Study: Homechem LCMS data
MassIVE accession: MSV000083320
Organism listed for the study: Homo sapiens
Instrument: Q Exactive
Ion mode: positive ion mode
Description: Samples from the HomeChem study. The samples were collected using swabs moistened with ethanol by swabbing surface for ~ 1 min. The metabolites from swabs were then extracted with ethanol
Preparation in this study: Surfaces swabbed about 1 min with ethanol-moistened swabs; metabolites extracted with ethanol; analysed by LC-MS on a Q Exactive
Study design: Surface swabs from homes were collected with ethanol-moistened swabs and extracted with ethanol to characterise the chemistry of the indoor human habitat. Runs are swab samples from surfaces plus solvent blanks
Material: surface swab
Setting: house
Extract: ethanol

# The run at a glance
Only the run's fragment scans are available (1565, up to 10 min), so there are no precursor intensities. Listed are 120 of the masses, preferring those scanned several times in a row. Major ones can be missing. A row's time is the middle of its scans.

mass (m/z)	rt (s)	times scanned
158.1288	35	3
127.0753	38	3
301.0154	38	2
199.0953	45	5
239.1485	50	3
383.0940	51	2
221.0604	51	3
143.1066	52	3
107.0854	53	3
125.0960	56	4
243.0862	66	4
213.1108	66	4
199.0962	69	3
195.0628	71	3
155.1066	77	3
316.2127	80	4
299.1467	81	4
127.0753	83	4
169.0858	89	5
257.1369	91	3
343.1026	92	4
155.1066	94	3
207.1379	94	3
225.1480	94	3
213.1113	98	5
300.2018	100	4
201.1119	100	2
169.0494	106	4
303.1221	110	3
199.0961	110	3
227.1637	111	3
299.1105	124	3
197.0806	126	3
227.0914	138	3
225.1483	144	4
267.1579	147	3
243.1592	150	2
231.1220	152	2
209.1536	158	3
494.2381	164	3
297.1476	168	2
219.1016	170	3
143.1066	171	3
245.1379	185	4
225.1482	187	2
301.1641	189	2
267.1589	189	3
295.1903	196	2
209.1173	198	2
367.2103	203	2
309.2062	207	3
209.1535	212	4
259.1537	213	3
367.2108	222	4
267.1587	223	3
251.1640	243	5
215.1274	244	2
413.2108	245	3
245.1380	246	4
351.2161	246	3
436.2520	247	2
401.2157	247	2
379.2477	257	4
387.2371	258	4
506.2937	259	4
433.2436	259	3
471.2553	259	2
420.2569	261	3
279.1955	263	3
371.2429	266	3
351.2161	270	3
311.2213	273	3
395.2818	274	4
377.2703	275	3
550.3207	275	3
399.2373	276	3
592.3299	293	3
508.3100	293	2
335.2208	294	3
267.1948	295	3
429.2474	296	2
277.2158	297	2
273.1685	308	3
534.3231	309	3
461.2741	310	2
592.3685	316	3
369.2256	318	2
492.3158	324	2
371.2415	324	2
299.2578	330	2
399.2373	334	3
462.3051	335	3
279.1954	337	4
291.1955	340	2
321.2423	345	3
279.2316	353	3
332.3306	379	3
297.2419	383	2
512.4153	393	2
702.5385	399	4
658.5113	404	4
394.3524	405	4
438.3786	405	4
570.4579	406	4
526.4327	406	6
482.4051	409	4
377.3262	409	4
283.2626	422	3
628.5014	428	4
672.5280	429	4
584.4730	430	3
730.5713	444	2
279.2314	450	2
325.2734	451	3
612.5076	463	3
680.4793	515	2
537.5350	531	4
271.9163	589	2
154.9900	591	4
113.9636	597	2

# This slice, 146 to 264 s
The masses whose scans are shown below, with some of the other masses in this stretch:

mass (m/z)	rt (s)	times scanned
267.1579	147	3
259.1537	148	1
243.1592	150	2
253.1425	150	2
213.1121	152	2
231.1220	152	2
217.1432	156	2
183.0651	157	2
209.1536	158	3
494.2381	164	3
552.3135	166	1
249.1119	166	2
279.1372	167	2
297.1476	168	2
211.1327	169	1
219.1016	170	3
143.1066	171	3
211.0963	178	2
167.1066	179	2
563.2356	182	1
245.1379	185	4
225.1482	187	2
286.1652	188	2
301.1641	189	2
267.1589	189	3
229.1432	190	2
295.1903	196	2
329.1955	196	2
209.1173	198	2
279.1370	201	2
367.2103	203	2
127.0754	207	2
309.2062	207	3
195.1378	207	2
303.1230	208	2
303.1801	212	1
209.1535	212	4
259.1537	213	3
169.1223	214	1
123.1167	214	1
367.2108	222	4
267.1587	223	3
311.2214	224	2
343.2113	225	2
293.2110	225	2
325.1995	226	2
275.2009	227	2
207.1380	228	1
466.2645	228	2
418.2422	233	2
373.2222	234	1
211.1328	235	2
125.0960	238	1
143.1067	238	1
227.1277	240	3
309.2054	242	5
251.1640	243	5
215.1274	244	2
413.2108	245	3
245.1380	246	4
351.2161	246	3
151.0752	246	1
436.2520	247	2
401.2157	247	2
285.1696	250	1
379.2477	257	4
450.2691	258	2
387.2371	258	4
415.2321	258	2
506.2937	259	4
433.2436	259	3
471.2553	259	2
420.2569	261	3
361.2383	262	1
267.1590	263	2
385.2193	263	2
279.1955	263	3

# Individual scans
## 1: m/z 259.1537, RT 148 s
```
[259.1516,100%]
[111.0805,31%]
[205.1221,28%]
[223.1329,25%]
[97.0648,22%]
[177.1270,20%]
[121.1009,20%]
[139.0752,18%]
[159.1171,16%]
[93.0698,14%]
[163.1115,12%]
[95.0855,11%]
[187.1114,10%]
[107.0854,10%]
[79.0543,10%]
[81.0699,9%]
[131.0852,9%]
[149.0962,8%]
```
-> Assigned product ions: 223.1329 C13H19O3+, 205.1221 C13H17O2+, 111.0805 C7H11O+. Level 3: related to the [M+H]+ ion of Dodecanedioic acid, O=C(O)CCCCCCCCCCC(=O)O, with +CO (+27.9949 Da). So [M+H]+ of C13H22O5. The link is tentative.

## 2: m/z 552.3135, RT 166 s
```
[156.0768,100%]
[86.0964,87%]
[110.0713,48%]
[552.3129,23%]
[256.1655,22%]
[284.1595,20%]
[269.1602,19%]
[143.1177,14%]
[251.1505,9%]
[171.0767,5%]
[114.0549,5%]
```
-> Peaks explained: 256.1655 C12H22N3O3+, 156.0768 C6H10N3O2+, 110.0713 C5H8N3+, 86.0964 C5H12N+. Ion formula C25H42N7O7+; adduct and structure open. Class: Polypeptides.

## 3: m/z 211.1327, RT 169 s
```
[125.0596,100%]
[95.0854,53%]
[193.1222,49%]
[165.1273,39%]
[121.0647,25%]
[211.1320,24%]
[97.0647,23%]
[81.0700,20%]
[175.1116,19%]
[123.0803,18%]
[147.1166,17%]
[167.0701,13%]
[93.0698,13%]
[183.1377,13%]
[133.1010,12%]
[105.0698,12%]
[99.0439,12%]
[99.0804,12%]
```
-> Assigned product ions: 193.1222 C12H17O2+, 165.1273 C11H17O+, 125.0596 C7H9O2+, 95.0854 C7H11+. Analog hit: 5-(6-Methyl-6-hydroxyheptyl)furan-2(5H)-one | CC(C)(O)CCCCCC1C=CC(=O)O1 | [M+H-H2O]+ | delta +15.9949 | +O. Ion formula C12H19O3+. The scaffold is a hypothesis.

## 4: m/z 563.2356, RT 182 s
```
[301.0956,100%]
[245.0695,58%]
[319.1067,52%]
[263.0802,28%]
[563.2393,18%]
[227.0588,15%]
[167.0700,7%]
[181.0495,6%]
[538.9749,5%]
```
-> Assigned ions: 319.1067 C19H15N2O3+, 301.0956 C19H13N2O2+, 263.0802 C16H11N2O2+, 167.0700 C9H11O3+. Best formula C32H32F2N2O5 as [M+H]+; not identified further.

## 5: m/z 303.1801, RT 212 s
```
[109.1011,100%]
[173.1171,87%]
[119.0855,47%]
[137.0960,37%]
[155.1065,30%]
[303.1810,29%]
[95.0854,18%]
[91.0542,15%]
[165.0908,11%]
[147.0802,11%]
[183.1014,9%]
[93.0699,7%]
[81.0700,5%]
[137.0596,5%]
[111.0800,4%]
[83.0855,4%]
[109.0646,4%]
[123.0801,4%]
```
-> Assigned product ions: 173.1171 C9H17O3+, 155.1065 C9H15O2+, 137.0960 C9H13O+, 119.0855 C9H11+, 109.1011 C8H13+, 95.0854 C7H11+. Ion C15H27O6+, likely [M+H]+ of C15H26O6; structure open.

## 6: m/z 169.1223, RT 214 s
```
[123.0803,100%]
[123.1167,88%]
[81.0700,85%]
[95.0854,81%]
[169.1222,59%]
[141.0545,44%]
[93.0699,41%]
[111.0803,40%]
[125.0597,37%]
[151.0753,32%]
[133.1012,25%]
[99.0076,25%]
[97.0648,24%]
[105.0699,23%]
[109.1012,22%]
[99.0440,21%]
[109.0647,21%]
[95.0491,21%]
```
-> Ion C10H17O2+, likely [M+H]+ of C10H16O2; structure open.

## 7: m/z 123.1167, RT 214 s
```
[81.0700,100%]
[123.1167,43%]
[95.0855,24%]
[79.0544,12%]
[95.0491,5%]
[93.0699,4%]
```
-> Ion formula C9H15+; adduct and structure open.

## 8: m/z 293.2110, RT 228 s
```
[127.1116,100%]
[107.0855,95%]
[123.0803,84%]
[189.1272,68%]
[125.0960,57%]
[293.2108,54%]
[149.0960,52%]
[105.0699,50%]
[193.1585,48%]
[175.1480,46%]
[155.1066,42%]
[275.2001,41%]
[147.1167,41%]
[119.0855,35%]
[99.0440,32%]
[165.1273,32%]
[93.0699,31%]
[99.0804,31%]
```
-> Ion formula C18H29O3+; adduct and structure open.

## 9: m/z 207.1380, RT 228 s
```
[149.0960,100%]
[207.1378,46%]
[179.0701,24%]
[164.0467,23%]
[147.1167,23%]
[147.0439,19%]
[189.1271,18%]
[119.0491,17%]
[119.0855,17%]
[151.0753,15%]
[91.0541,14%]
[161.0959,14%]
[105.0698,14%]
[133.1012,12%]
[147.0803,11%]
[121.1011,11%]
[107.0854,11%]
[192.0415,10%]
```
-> Ion formula C13H19O2+; adduct and structure open.
Possible structures for C13H18O2 [M+H]+ (probability):
- 3,5,5-trimethyl-4-[(E)-3-oxobut-1-enyl]cyclohex-3-en-1-one, CC(=O)C=CC1=C(C)CC(=O)CC1(C)C (0.06)
- 4-Oxo-b-ionone, CC(=O)C=CC1=C(C)C(=O)CCC1(C)C (0.04)
- CC1=CCC2(O1)C(C)=CC(=O)CC2(C)C (0.04)
- not listed (0.86)

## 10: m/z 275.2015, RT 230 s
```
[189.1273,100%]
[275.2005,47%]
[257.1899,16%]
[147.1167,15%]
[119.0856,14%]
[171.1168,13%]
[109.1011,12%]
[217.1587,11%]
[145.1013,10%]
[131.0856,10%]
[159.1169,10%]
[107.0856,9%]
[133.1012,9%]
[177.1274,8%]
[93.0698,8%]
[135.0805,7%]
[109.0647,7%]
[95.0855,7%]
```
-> Assigned ions: 257.1899 C18H25O+, 189.1273 C13H17O+. Ion formula C18H27O2+; adduct and structure open.

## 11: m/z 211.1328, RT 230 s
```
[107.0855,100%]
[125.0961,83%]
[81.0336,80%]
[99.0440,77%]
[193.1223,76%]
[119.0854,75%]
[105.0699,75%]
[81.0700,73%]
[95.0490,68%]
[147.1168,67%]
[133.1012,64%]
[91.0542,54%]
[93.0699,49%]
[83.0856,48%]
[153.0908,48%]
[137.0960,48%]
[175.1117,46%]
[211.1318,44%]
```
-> Ion C12H19O3+, likely [M+H]+ of C12H18O3; structure open.

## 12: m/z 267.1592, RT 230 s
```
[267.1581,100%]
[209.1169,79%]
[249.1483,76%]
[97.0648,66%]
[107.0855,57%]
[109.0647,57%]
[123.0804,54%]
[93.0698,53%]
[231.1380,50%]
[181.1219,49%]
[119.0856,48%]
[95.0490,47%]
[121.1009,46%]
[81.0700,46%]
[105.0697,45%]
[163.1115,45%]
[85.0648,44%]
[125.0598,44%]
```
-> Assigned ions: 249.1483 C15H21O3+, 209.1169 C12H17O3+, 107.0855 C8H11+, 97.0648 C6H9O+. Ion formula C15H23O4+; adduct and structure open.

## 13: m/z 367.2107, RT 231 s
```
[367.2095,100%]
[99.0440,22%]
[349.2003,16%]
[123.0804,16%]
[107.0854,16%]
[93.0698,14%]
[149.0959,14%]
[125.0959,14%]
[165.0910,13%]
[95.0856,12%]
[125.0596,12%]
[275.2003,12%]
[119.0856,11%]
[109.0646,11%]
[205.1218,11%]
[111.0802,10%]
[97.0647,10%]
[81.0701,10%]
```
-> Fragment formulas: 349.2003 C20H29O5+, 107.0854 C8H11+, 99.0440 C5H7O2+. Ion formula C20H31O6+; adduct and structure open.

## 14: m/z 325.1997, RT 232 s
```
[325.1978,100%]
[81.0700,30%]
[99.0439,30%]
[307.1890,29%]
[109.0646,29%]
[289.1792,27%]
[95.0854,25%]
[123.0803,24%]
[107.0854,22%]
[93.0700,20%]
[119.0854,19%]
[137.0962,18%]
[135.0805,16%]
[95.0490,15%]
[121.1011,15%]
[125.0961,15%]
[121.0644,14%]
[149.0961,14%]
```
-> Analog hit: FA 18:3;O2 | [M+H-H2O]+ | delta +31.9898 | +O2. That gives C18H29O5+. The link is tentative.

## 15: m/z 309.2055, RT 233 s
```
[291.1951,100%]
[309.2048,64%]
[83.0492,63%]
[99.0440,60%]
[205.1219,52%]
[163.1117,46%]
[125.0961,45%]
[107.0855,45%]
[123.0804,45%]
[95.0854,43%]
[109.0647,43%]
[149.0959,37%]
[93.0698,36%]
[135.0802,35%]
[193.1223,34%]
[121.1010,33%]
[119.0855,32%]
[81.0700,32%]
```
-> Ion formula C18H29O4+; adduct and structure open.

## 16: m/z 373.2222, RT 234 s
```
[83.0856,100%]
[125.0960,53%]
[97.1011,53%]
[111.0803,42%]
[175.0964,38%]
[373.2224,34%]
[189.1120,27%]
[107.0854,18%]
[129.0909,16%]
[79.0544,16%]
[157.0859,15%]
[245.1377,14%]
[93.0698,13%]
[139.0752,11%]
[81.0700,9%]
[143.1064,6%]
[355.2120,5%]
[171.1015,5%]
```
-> Tentative composition C19H33O7+.

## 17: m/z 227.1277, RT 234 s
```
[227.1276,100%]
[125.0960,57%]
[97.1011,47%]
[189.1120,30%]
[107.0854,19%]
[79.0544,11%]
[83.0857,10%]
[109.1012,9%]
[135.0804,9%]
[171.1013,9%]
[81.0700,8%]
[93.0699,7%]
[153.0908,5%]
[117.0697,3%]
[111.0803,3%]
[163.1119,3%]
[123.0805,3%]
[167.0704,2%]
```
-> Ion formula C12H19O4+; adduct and structure open.

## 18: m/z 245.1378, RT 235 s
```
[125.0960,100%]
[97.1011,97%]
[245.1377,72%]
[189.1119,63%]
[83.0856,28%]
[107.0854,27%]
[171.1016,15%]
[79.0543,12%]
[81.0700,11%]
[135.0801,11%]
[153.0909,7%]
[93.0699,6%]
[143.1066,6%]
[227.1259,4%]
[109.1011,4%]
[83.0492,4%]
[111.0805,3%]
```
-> Fragment formulas: 189.1119 C9H17O4+, 97.1011 C7H13+. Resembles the [M+H]+ spectrum of Diethyl 2-methyl-3-oxosuccinate (CCOC(=O)C(=O)C(C)C(=O)OCC, m/z 203.0914); the precursor differs by +C3H6. So [M+H]+ of C12H20O5. The link is tentative.

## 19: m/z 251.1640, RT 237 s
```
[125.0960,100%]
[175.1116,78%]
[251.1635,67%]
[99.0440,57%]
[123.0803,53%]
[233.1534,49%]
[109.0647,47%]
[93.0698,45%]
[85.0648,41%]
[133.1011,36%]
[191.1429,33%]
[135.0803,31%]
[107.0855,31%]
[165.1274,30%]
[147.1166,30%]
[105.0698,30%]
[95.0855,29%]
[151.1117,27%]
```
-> Fragment formulas: 233.1534 C15H21O2+, 175.1116 C12H15O+, 99.0440 C5H7O2+. Ion C15H23O3+, likely [M+H]+ of C15H22O3; structure open.

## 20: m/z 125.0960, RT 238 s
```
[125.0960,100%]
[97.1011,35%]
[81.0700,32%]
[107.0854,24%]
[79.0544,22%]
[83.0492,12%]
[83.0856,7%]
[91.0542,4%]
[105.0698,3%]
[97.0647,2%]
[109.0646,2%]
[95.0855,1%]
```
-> Ion formula C8H13O+; adduct and structure open.

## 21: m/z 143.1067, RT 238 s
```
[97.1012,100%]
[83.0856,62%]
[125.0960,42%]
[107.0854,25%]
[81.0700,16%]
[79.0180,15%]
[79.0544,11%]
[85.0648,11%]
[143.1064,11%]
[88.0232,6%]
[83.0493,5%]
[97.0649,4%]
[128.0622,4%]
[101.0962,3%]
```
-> Assigned product ions: 107.0854 C8H11+, 97.1012 C7H13+, 85.0648 C5H9O+, 83.0856 C6H11+, 81.0700 C6H9+, 79.0544 C6H7+. Ion formula C8H15O2+; adduct and structure open.

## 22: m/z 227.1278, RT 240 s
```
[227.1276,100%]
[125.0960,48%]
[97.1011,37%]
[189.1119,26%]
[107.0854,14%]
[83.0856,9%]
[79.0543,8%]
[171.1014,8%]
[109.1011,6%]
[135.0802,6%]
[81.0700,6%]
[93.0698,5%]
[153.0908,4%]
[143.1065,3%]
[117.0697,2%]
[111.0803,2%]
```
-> Fragments: 189.1119 C9H17O4+, 107.0854 C8H11+, 97.1011 C7H13+. Ion formula C12H19O4+; adduct and structure open.

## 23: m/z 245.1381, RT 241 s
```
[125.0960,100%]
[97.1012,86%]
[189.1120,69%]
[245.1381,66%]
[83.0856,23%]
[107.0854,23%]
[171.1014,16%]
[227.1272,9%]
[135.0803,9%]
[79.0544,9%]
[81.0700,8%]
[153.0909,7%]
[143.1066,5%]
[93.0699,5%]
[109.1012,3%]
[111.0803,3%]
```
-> Assigned product ions: 189.1120 C9H17O4+, 97.1012 C7H13+. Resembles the [M+H]+ spectrum of Diethyl 2-methyl-3-oxosuccinate (CCOC(=O)C(=O)C(C)C(=O)OCC, m/z 203.0914); the precursor differs by +C3H6. That gives C12H20O5 ([M+H]+). The link is tentative.

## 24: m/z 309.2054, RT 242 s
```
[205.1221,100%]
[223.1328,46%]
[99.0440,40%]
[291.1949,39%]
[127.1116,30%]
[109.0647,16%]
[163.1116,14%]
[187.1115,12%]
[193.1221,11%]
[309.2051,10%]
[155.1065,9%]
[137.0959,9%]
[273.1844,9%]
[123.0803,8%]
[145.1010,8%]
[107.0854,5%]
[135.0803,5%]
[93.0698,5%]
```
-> Ion formula C18H29O4+; adduct and structure open.

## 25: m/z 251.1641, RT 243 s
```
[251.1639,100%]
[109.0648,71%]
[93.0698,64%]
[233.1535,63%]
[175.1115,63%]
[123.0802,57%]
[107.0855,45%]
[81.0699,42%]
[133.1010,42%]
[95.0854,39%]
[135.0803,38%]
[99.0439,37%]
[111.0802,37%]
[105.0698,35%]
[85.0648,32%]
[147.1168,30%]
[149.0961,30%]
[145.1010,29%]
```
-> Ion C15H23O3+, likely [M+H]+ of C15H22O3; structure open.

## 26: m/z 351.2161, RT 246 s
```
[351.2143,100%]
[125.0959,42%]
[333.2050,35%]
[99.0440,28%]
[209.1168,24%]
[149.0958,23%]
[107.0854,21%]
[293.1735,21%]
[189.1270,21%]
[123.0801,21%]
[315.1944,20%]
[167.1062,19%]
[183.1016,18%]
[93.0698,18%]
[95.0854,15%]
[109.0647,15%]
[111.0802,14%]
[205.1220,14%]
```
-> Ion formula C20H31O5+; adduct and structure open.

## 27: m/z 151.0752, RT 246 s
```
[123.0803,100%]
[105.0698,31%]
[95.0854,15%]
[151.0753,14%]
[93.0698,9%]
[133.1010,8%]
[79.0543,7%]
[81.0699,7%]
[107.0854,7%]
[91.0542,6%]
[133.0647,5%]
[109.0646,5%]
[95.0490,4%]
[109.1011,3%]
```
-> Fragment formulas: 105.0698 C8H9+, 95.0854 C7H11+, 93.0698 C7H9+. Ion formula C9H11O2+; adduct and structure open.

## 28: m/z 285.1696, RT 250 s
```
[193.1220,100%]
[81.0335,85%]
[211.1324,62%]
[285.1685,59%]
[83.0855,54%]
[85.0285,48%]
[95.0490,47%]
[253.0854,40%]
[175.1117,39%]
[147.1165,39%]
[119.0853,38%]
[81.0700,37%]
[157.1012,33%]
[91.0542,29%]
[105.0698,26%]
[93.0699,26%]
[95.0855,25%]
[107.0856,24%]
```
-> Peaks explained: 211.1324 C12H19O3+, 193.1220 C12H17O2+, 83.0855 C6H11+, 81.0335 C5H5O+. Ion C15H25O5+, likely [M+H]+ of C15H24O5; structure open.
Possible structures for C15H24O5 [M+H]+ (probability):
- O=C(CCCCCCCc1ccco1)OCC(O)CO (in silico) (0.11)
- CCC=CCC1C(=O)CCC1CC(=O)OCC(O)CO (0.10)
- not listed (0.79)

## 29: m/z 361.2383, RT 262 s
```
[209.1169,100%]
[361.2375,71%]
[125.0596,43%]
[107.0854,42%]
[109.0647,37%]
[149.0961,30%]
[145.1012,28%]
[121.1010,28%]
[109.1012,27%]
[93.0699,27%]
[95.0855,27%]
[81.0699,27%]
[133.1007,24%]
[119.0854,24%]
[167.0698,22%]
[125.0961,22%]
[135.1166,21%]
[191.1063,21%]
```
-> Ion formula C22H33O4+; adduct and structure open.

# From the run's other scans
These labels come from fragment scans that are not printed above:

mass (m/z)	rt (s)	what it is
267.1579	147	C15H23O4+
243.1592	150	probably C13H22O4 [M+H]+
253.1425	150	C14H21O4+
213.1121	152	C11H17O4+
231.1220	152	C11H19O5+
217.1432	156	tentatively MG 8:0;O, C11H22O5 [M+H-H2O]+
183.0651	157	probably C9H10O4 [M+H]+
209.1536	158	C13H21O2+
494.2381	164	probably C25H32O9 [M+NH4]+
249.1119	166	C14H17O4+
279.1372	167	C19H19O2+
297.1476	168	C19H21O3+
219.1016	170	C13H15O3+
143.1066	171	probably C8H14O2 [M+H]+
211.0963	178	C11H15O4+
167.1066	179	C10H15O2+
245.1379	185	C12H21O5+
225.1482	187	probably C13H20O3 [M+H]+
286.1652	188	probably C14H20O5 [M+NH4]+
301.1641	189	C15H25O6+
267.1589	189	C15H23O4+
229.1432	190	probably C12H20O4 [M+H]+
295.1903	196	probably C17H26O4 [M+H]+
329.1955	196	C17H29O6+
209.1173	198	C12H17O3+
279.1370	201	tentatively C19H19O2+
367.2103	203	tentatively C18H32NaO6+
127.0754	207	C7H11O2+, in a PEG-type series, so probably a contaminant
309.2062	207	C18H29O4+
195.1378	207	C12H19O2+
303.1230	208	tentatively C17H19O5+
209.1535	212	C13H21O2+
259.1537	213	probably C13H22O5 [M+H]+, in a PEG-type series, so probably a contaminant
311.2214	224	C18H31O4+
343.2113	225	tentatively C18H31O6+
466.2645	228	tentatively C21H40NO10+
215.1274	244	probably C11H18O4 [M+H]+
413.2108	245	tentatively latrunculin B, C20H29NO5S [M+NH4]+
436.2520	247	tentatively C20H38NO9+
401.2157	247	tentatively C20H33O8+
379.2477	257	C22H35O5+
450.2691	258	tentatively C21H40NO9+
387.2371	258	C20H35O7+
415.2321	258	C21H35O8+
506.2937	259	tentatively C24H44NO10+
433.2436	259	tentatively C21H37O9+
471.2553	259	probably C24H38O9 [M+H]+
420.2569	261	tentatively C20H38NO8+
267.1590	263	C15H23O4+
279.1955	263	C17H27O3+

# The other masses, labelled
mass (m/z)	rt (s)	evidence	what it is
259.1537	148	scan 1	probably C13H22O5 [M+H]+
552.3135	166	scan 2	C25H42N7O7+
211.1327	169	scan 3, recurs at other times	C12H19O3+ (perhaps background, or a peak's tail)
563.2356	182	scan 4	probably C32H32F2N2O5 [M+H]+
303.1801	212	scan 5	probably C15H26O6 [M+H]+, in a PEG-type series, so probably a contaminant
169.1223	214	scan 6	probably C10H16O2 [M+H]+
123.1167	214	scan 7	C9H15+
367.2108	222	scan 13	C20H31O6+
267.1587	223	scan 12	C15H23O4+
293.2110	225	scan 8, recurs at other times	C18H29O3+ (perhaps background, or a peak's tail)
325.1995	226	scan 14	C18H29O5+
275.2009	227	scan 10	C18H27O2+
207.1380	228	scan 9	C13H19O2+
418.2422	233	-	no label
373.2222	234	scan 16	tentatively C19H33O7+
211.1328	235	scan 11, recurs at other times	probably C12H18O3 [M+H]+ (perhaps background, or a peak's tail)
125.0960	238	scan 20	C8H13O+
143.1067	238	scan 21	C8H15O2+
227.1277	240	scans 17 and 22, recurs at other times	C12H19O4+ (perhaps background, or a peak's tail)
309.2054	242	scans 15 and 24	C18H29O4+
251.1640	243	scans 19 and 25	probably C15H22O3 [M+H]+
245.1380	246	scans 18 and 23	probably C12H20O5 [M+H]+
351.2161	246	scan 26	C20H31O5+
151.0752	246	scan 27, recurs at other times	C9H11O2+ (perhaps background, or a peak's tail)
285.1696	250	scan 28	probably C15H24O5 [M+H]+
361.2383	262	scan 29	C22H33O4+
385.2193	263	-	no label